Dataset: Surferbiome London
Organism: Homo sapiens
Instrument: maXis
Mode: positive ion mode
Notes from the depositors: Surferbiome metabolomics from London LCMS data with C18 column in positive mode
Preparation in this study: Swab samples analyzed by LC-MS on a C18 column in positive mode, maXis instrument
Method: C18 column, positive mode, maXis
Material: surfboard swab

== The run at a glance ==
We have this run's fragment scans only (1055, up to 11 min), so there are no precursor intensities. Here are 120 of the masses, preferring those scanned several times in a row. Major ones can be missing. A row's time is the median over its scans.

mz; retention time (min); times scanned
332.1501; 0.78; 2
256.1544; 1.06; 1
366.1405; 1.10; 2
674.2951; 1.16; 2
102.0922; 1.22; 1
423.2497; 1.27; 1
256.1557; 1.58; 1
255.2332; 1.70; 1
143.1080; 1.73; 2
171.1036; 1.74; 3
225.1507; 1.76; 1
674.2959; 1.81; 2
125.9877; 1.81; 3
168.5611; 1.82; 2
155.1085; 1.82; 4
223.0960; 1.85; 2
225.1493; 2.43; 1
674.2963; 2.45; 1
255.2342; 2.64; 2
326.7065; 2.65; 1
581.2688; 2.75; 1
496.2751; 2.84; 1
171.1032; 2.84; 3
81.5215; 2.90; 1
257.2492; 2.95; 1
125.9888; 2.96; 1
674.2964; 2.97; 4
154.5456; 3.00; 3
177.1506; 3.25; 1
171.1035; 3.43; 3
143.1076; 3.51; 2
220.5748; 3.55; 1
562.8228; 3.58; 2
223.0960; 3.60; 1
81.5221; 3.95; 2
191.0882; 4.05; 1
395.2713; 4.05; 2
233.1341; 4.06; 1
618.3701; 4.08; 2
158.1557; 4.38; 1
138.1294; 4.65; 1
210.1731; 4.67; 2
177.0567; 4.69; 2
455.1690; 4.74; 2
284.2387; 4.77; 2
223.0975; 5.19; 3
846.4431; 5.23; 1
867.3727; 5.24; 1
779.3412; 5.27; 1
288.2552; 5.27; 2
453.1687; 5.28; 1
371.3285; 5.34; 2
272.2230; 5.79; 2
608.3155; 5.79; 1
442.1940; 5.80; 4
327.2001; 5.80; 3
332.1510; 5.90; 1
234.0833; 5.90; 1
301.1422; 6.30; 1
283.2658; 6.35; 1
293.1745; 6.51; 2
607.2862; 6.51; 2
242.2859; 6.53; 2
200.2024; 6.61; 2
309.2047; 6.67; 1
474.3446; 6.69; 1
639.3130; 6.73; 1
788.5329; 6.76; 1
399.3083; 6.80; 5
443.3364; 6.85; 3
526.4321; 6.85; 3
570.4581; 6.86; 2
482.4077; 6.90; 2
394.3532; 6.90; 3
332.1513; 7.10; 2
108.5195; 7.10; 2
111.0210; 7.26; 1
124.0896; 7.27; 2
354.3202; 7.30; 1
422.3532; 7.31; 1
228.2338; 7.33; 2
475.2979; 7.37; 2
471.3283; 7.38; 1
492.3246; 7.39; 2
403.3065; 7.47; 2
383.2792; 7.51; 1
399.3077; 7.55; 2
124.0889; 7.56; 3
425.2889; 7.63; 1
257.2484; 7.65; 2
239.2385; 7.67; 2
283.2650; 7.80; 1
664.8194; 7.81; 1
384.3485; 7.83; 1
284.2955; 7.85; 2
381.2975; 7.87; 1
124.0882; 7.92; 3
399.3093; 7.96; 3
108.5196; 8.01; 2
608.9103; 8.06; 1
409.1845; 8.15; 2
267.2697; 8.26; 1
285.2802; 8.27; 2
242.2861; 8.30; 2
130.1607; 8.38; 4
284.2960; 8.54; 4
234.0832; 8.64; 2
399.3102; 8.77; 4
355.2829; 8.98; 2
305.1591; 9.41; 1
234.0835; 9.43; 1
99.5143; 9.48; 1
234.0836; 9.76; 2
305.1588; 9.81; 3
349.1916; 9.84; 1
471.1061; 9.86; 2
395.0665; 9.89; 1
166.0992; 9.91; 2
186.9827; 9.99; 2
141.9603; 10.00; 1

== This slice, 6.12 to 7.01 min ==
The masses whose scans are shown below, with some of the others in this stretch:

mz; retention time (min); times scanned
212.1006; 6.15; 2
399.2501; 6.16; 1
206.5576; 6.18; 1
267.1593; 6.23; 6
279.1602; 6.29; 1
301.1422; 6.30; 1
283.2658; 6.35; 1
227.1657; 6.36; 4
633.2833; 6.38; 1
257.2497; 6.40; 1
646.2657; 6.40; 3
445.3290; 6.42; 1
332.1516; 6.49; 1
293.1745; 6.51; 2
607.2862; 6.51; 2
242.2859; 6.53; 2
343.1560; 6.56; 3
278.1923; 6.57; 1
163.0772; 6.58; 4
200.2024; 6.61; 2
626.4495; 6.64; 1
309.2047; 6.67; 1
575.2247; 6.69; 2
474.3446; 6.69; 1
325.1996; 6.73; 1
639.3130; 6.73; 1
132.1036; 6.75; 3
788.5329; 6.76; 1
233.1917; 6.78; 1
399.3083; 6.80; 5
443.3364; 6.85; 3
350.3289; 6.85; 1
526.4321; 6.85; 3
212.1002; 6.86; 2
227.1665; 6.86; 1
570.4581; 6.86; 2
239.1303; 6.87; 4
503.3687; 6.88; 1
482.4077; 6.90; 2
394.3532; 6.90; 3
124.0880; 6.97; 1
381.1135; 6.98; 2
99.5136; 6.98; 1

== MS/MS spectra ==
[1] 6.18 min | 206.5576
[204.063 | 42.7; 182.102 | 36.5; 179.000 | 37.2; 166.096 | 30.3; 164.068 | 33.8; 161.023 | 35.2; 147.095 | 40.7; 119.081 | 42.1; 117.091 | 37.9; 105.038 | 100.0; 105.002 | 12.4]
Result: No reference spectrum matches. No formula scored well.

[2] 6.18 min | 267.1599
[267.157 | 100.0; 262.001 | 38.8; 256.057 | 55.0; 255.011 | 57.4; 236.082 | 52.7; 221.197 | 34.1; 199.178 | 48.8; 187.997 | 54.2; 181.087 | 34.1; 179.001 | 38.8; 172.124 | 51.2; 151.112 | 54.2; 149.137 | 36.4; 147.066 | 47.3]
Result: Best ion formula, uncertain: C15H23O4+. A better scan would help confirm this. Much of the strong signal is not assigned to this ion.

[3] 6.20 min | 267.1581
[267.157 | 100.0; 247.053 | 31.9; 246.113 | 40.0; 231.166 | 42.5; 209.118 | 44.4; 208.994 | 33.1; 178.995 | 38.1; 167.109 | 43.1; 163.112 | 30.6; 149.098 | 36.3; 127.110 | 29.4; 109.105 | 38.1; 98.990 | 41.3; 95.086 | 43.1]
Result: Best ion formula, uncertain: C15H23O4+. A better scan would help confirm this. Much of the strong signal is not assigned to this ion.

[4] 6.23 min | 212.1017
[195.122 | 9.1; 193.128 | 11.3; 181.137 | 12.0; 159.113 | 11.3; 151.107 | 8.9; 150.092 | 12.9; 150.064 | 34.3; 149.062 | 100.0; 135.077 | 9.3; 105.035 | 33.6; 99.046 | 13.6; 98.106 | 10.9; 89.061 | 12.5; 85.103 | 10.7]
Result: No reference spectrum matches. No formula scored well.

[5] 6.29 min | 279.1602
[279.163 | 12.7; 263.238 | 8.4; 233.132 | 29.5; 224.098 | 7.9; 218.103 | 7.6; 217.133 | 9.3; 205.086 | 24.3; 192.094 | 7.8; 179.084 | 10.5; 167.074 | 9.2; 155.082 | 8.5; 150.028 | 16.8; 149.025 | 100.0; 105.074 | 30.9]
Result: Best ion formula, uncertain: C16H23O4+. Much of the strong signal is not assigned to this ion.

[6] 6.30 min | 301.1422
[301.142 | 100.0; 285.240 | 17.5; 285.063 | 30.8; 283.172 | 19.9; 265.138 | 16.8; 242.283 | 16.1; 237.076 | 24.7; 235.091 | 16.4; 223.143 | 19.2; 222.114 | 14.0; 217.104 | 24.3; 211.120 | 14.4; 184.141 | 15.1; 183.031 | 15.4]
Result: Best ion formula, uncertain: C16H22NaO4+. Another ion of the same compound would help confirm this. Much of the strong signal is not assigned to this ion.

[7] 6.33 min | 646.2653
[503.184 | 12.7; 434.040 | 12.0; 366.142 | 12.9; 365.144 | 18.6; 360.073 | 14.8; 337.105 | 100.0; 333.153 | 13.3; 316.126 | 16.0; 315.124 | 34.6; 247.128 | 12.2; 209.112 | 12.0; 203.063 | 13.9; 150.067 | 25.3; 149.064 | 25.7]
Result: Tentatively Diethylene glycol dibenzoate, O=C(OCCOCCOC(=O)c1ccccc1)c1ccccc1 (C18H18O5, [2M+NH4]+). Another ion of the same compound would help confirm this.
Peaks: 503.184 C33H27O5+; 365.144 C15H25O10+; 337.105 C20H17O5+; 333.153 C15H25O8+; 315.124 C21H17NO2+•; 150.067 C9H10O2+•

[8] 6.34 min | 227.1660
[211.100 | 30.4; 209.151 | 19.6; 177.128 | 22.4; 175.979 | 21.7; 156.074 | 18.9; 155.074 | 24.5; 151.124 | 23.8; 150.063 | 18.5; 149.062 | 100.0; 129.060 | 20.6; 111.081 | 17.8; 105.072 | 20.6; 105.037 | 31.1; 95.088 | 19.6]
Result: Best ion formula, uncertain: C13H23O3+. The call may need more than this one scan. Much of the strong signal is not assigned to this ion.

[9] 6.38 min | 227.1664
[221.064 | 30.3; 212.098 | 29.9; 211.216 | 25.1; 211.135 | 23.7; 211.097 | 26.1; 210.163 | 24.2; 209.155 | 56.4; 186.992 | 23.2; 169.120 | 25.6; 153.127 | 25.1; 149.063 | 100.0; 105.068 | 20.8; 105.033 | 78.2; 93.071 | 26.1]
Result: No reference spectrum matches. No formula scored well. Losses from the precursor: H2O to 209.155.

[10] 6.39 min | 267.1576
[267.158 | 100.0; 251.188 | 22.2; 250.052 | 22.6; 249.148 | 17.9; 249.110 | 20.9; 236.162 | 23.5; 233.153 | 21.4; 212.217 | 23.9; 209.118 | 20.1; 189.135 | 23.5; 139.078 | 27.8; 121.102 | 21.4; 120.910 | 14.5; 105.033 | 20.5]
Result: Best ion formula, uncertain: C15H23O4+. A better scan would help confirm this.

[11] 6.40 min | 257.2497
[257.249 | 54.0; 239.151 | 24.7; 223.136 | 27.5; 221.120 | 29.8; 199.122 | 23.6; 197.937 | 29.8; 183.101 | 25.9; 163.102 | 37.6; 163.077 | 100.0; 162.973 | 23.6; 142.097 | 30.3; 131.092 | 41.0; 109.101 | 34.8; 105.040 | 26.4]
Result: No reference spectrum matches. No formula scored well.

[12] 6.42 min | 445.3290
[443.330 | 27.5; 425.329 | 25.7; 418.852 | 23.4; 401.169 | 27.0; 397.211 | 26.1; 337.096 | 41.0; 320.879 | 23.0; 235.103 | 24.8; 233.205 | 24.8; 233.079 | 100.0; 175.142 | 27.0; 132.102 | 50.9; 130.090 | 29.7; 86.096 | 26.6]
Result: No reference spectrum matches. No formula scored well. Fragments with one fitting formula: 132.102 C6H14NO2+, 86.096 C5H12N+. Often a marker: 86.096 (leucine or isoleucine immonium); isomers are possible.

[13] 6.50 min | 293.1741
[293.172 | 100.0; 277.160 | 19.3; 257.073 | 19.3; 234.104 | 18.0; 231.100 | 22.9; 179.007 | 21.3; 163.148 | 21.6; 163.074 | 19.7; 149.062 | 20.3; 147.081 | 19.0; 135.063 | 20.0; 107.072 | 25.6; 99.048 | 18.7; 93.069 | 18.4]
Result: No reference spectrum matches. No formula scored well. Fragments with one fitting formula: 163.148 C12H19+, 93.069 C7H9+.

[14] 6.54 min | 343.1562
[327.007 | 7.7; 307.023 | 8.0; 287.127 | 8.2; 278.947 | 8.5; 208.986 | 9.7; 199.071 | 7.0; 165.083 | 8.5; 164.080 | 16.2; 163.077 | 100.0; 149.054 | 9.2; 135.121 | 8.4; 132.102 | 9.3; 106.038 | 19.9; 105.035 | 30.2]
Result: Best ion formula, uncertain: C20H23O5+. Much of the strong signal is not assigned to this ion.

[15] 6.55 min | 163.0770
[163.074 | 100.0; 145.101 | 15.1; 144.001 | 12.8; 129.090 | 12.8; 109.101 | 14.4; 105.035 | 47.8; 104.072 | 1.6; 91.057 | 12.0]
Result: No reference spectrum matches. No formula scored well. Losses from the precursor: H2S to 129.090.

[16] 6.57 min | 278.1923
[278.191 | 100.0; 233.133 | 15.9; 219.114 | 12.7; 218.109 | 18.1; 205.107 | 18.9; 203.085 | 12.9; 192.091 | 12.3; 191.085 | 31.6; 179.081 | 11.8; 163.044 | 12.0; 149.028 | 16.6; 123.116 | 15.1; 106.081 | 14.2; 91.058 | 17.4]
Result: Best ion formula, uncertain: C20H24N+.

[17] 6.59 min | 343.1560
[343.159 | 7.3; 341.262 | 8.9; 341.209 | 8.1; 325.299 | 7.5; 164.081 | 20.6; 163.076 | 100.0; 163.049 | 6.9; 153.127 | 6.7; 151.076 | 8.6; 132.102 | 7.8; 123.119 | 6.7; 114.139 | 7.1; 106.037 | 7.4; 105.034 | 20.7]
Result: Best ion formula, uncertain: C20H23O5+.

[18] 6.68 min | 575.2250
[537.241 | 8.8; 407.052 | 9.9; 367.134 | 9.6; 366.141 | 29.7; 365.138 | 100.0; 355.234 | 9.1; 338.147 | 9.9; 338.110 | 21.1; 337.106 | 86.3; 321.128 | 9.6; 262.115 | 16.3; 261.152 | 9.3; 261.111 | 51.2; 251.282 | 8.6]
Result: Likely formula C31H36O9 ([M+Na]+, ion C31H36NaO9+).
Peaks: 367.134 C16H24NaO8+; 365.138 C22H21O5+; 337.106 C20H17O5+; 321.128 C15H22NaO6+; 261.111 C15H17O4+

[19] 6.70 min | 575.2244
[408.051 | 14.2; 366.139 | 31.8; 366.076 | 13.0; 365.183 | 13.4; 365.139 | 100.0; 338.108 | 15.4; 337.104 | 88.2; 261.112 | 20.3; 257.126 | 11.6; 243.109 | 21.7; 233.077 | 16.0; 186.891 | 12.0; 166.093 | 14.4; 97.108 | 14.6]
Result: Likely formula C31H36O9 ([M+Na]+, ion C31H36NaO9+). A better scan would help confirm this.
Peaks: 365.139 C22H21O5+; 261.112 C15H17O4+; 233.077 C11H14NaO4+

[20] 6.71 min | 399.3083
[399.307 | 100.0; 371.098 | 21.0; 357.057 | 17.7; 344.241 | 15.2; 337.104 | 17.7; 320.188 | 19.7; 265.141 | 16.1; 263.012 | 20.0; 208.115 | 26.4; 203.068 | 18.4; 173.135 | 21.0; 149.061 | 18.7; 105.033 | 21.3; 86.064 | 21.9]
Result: Ion formula C21H44NaO5+; adduct and structure open. Another ion of the same compound would help confirm this. Much of the strong signal is not assigned to this ion.

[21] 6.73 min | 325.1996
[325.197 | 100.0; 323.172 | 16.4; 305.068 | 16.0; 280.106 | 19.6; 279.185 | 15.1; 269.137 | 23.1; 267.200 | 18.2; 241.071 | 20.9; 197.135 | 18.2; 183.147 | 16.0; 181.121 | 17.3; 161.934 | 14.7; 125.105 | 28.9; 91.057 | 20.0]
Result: Best ion formula, uncertain: C16H30NaO5+. Another ion of the same compound would help confirm this.

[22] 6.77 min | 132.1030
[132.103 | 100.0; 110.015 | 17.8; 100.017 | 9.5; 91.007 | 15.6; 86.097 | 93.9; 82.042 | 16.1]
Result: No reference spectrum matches. No formula scored well. Losses from the precursor: CH2O2 to 86.097. Fragments with one fitting formula: 86.097 C5H12N+. Often a marker: 86.097 (leucine or isoleucine immonium); isomers are possible.

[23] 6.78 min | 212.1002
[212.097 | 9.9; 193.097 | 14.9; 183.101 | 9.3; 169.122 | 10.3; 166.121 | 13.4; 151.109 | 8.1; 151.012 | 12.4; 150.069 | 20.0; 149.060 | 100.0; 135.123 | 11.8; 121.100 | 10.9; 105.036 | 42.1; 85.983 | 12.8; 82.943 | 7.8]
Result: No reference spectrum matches. No formula scored well.

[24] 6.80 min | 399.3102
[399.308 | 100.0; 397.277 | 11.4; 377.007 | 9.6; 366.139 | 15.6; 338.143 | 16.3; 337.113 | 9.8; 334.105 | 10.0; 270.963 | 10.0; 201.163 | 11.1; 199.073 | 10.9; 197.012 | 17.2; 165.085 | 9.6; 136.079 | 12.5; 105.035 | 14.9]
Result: Best ion formula, uncertain: C21H44NaO5+. Another ion of the same compound would help confirm this.

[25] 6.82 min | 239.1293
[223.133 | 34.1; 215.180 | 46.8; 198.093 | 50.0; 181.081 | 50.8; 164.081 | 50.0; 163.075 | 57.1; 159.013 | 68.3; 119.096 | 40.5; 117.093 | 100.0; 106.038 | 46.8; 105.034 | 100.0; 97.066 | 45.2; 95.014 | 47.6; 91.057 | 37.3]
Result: Best ion formula, uncertain: C13H19O4+. The call may need more than this one scan. Much of the strong signal is not assigned to this ion.

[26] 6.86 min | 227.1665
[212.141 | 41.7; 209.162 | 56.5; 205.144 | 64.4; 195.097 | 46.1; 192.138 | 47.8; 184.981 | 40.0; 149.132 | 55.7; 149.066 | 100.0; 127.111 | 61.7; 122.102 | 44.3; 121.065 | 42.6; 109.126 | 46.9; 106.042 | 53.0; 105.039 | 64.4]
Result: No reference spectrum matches. No formula scored well.

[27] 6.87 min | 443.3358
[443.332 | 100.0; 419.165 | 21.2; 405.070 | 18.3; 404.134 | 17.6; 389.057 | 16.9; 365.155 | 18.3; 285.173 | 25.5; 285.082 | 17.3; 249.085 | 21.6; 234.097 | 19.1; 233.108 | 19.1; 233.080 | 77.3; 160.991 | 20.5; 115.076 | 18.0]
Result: Best ion formula, uncertain: C23H48NaO6+. Another ion of the same compound would help confirm this. Much of the strong signal is not assigned to this ion.

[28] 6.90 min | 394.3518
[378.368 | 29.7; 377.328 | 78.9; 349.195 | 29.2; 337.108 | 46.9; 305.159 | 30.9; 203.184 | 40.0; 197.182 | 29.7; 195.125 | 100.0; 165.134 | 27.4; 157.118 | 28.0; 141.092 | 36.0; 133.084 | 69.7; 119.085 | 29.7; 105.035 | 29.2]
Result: Best ion formula, uncertain: C21H48NO5+. A better scan would help confirm this. Much of the strong signal is not assigned to this ion.

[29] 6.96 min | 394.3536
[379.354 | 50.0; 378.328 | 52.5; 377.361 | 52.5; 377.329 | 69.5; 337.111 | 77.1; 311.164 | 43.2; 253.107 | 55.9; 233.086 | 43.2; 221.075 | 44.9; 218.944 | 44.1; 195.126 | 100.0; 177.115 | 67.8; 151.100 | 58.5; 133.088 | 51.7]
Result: Best ion formula, uncertain: C21H48NO5+. A better scan would help confirm this. Much of the strong signal is not assigned to this ion.

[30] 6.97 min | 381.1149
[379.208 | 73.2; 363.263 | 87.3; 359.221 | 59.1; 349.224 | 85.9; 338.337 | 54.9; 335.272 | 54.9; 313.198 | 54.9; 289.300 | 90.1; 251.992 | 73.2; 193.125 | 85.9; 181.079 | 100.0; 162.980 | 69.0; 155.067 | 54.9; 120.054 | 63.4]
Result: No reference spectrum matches. No formula scored well. Fragments with one fitting formula: 120.054 C6H6N3+.

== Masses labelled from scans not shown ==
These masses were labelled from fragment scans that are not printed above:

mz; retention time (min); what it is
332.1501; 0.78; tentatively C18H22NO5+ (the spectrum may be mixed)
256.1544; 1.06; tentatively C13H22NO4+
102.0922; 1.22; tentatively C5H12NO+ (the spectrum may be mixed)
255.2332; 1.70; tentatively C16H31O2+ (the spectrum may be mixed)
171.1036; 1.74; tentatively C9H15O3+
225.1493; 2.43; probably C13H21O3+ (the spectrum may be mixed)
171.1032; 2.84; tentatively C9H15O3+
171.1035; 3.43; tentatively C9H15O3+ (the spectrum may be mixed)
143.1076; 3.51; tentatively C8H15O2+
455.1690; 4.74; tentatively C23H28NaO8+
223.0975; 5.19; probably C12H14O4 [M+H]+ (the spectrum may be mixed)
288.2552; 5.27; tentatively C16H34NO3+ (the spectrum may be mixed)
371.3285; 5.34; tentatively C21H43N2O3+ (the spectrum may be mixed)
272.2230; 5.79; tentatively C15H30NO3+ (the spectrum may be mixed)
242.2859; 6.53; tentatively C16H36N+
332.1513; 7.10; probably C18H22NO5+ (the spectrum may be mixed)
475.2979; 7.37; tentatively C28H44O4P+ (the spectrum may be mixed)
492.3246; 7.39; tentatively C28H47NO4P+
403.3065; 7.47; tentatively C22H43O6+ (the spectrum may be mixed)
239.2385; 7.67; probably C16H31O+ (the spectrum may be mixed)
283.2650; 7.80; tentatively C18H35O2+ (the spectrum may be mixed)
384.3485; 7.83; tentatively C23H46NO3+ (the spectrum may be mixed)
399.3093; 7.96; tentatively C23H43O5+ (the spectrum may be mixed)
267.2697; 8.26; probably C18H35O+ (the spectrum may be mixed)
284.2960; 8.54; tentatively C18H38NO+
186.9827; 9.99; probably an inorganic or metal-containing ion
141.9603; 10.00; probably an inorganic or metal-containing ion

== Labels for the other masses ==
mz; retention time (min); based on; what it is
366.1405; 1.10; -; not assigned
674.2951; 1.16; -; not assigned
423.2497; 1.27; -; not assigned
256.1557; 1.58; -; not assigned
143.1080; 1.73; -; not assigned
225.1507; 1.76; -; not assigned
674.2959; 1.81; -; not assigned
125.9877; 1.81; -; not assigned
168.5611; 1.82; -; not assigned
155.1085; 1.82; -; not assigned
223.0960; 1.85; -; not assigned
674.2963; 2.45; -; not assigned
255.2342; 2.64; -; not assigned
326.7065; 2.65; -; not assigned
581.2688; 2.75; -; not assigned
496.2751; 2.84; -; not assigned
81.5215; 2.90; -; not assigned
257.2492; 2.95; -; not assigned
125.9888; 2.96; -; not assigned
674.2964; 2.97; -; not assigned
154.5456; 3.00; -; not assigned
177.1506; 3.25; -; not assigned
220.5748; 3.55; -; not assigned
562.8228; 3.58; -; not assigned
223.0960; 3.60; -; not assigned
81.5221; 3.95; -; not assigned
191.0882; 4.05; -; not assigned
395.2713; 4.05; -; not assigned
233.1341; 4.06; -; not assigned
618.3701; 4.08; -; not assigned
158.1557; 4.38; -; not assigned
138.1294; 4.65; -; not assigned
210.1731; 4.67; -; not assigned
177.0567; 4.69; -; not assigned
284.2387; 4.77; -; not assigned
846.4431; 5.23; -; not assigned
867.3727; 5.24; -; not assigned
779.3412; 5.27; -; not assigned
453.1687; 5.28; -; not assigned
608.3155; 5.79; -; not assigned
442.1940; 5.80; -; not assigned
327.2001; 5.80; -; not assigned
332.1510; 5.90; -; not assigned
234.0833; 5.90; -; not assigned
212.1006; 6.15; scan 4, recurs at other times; not assigned (perhaps background, or a peak's tail)
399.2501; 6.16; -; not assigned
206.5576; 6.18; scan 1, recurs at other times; not assigned (perhaps background, or a peak's tail)
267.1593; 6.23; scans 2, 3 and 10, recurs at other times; tentatively C15H23O4+ (the spectrum may be mixed) (perhaps background, or a peak's tail)
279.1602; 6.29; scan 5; tentatively C16H23O4+ (the spectrum may be mixed)
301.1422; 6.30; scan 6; tentatively C16H22NaO4+ (the spectrum may be mixed)
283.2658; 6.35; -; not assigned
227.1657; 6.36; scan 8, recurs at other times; tentatively C13H23O3+ (the spectrum may be mixed) (perhaps background, or a peak's tail)
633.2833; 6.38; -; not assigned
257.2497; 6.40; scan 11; not assigned
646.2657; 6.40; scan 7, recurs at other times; tentatively Diethylene glycol dibenzoate, C18H18O5 [2M+NH4]+, usually a lab contaminant (perhaps background, or a peak's tail)
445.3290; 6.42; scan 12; not assigned
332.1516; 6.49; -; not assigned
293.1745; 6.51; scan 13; not assigned
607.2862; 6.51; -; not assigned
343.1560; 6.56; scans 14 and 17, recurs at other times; tentatively C20H23O5+ (the spectrum may be mixed) (perhaps background, or a peak's tail)
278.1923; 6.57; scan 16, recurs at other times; tentatively C20H24N+ (perhaps background, or a peak's tail)
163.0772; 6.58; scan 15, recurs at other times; not assigned (perhaps background, or a peak's tail)
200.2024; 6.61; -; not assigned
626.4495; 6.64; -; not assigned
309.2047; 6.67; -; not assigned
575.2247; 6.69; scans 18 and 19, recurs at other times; probably C31H36O9 [M+Na]+ (perhaps background, or a peak's tail)
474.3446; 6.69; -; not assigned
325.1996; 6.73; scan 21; tentatively C16H30NaO5+
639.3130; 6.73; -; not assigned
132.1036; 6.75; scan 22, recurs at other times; not assigned (perhaps background, or a peak's tail)
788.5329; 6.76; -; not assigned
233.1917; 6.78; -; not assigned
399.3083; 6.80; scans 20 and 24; probably C21H44NaO5+ (the spectrum may be mixed)
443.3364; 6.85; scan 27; tentatively C23H48NaO6+ (the spectrum may be mixed)
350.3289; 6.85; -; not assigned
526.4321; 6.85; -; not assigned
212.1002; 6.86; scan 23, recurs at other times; not assigned (perhaps background, or a peak's tail)
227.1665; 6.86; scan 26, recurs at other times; not assigned (perhaps background, or a peak's tail)
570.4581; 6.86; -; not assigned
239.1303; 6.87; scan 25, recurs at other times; tentatively C13H19O4+ (the spectrum may be mixed) (perhaps background, or a peak's tail)
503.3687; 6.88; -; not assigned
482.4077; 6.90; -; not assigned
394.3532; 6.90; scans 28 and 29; tentatively C21H48NO5+ (the spectrum may be mixed)
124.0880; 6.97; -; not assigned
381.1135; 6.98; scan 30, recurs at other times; not assigned (perhaps background, or a peak's tail)
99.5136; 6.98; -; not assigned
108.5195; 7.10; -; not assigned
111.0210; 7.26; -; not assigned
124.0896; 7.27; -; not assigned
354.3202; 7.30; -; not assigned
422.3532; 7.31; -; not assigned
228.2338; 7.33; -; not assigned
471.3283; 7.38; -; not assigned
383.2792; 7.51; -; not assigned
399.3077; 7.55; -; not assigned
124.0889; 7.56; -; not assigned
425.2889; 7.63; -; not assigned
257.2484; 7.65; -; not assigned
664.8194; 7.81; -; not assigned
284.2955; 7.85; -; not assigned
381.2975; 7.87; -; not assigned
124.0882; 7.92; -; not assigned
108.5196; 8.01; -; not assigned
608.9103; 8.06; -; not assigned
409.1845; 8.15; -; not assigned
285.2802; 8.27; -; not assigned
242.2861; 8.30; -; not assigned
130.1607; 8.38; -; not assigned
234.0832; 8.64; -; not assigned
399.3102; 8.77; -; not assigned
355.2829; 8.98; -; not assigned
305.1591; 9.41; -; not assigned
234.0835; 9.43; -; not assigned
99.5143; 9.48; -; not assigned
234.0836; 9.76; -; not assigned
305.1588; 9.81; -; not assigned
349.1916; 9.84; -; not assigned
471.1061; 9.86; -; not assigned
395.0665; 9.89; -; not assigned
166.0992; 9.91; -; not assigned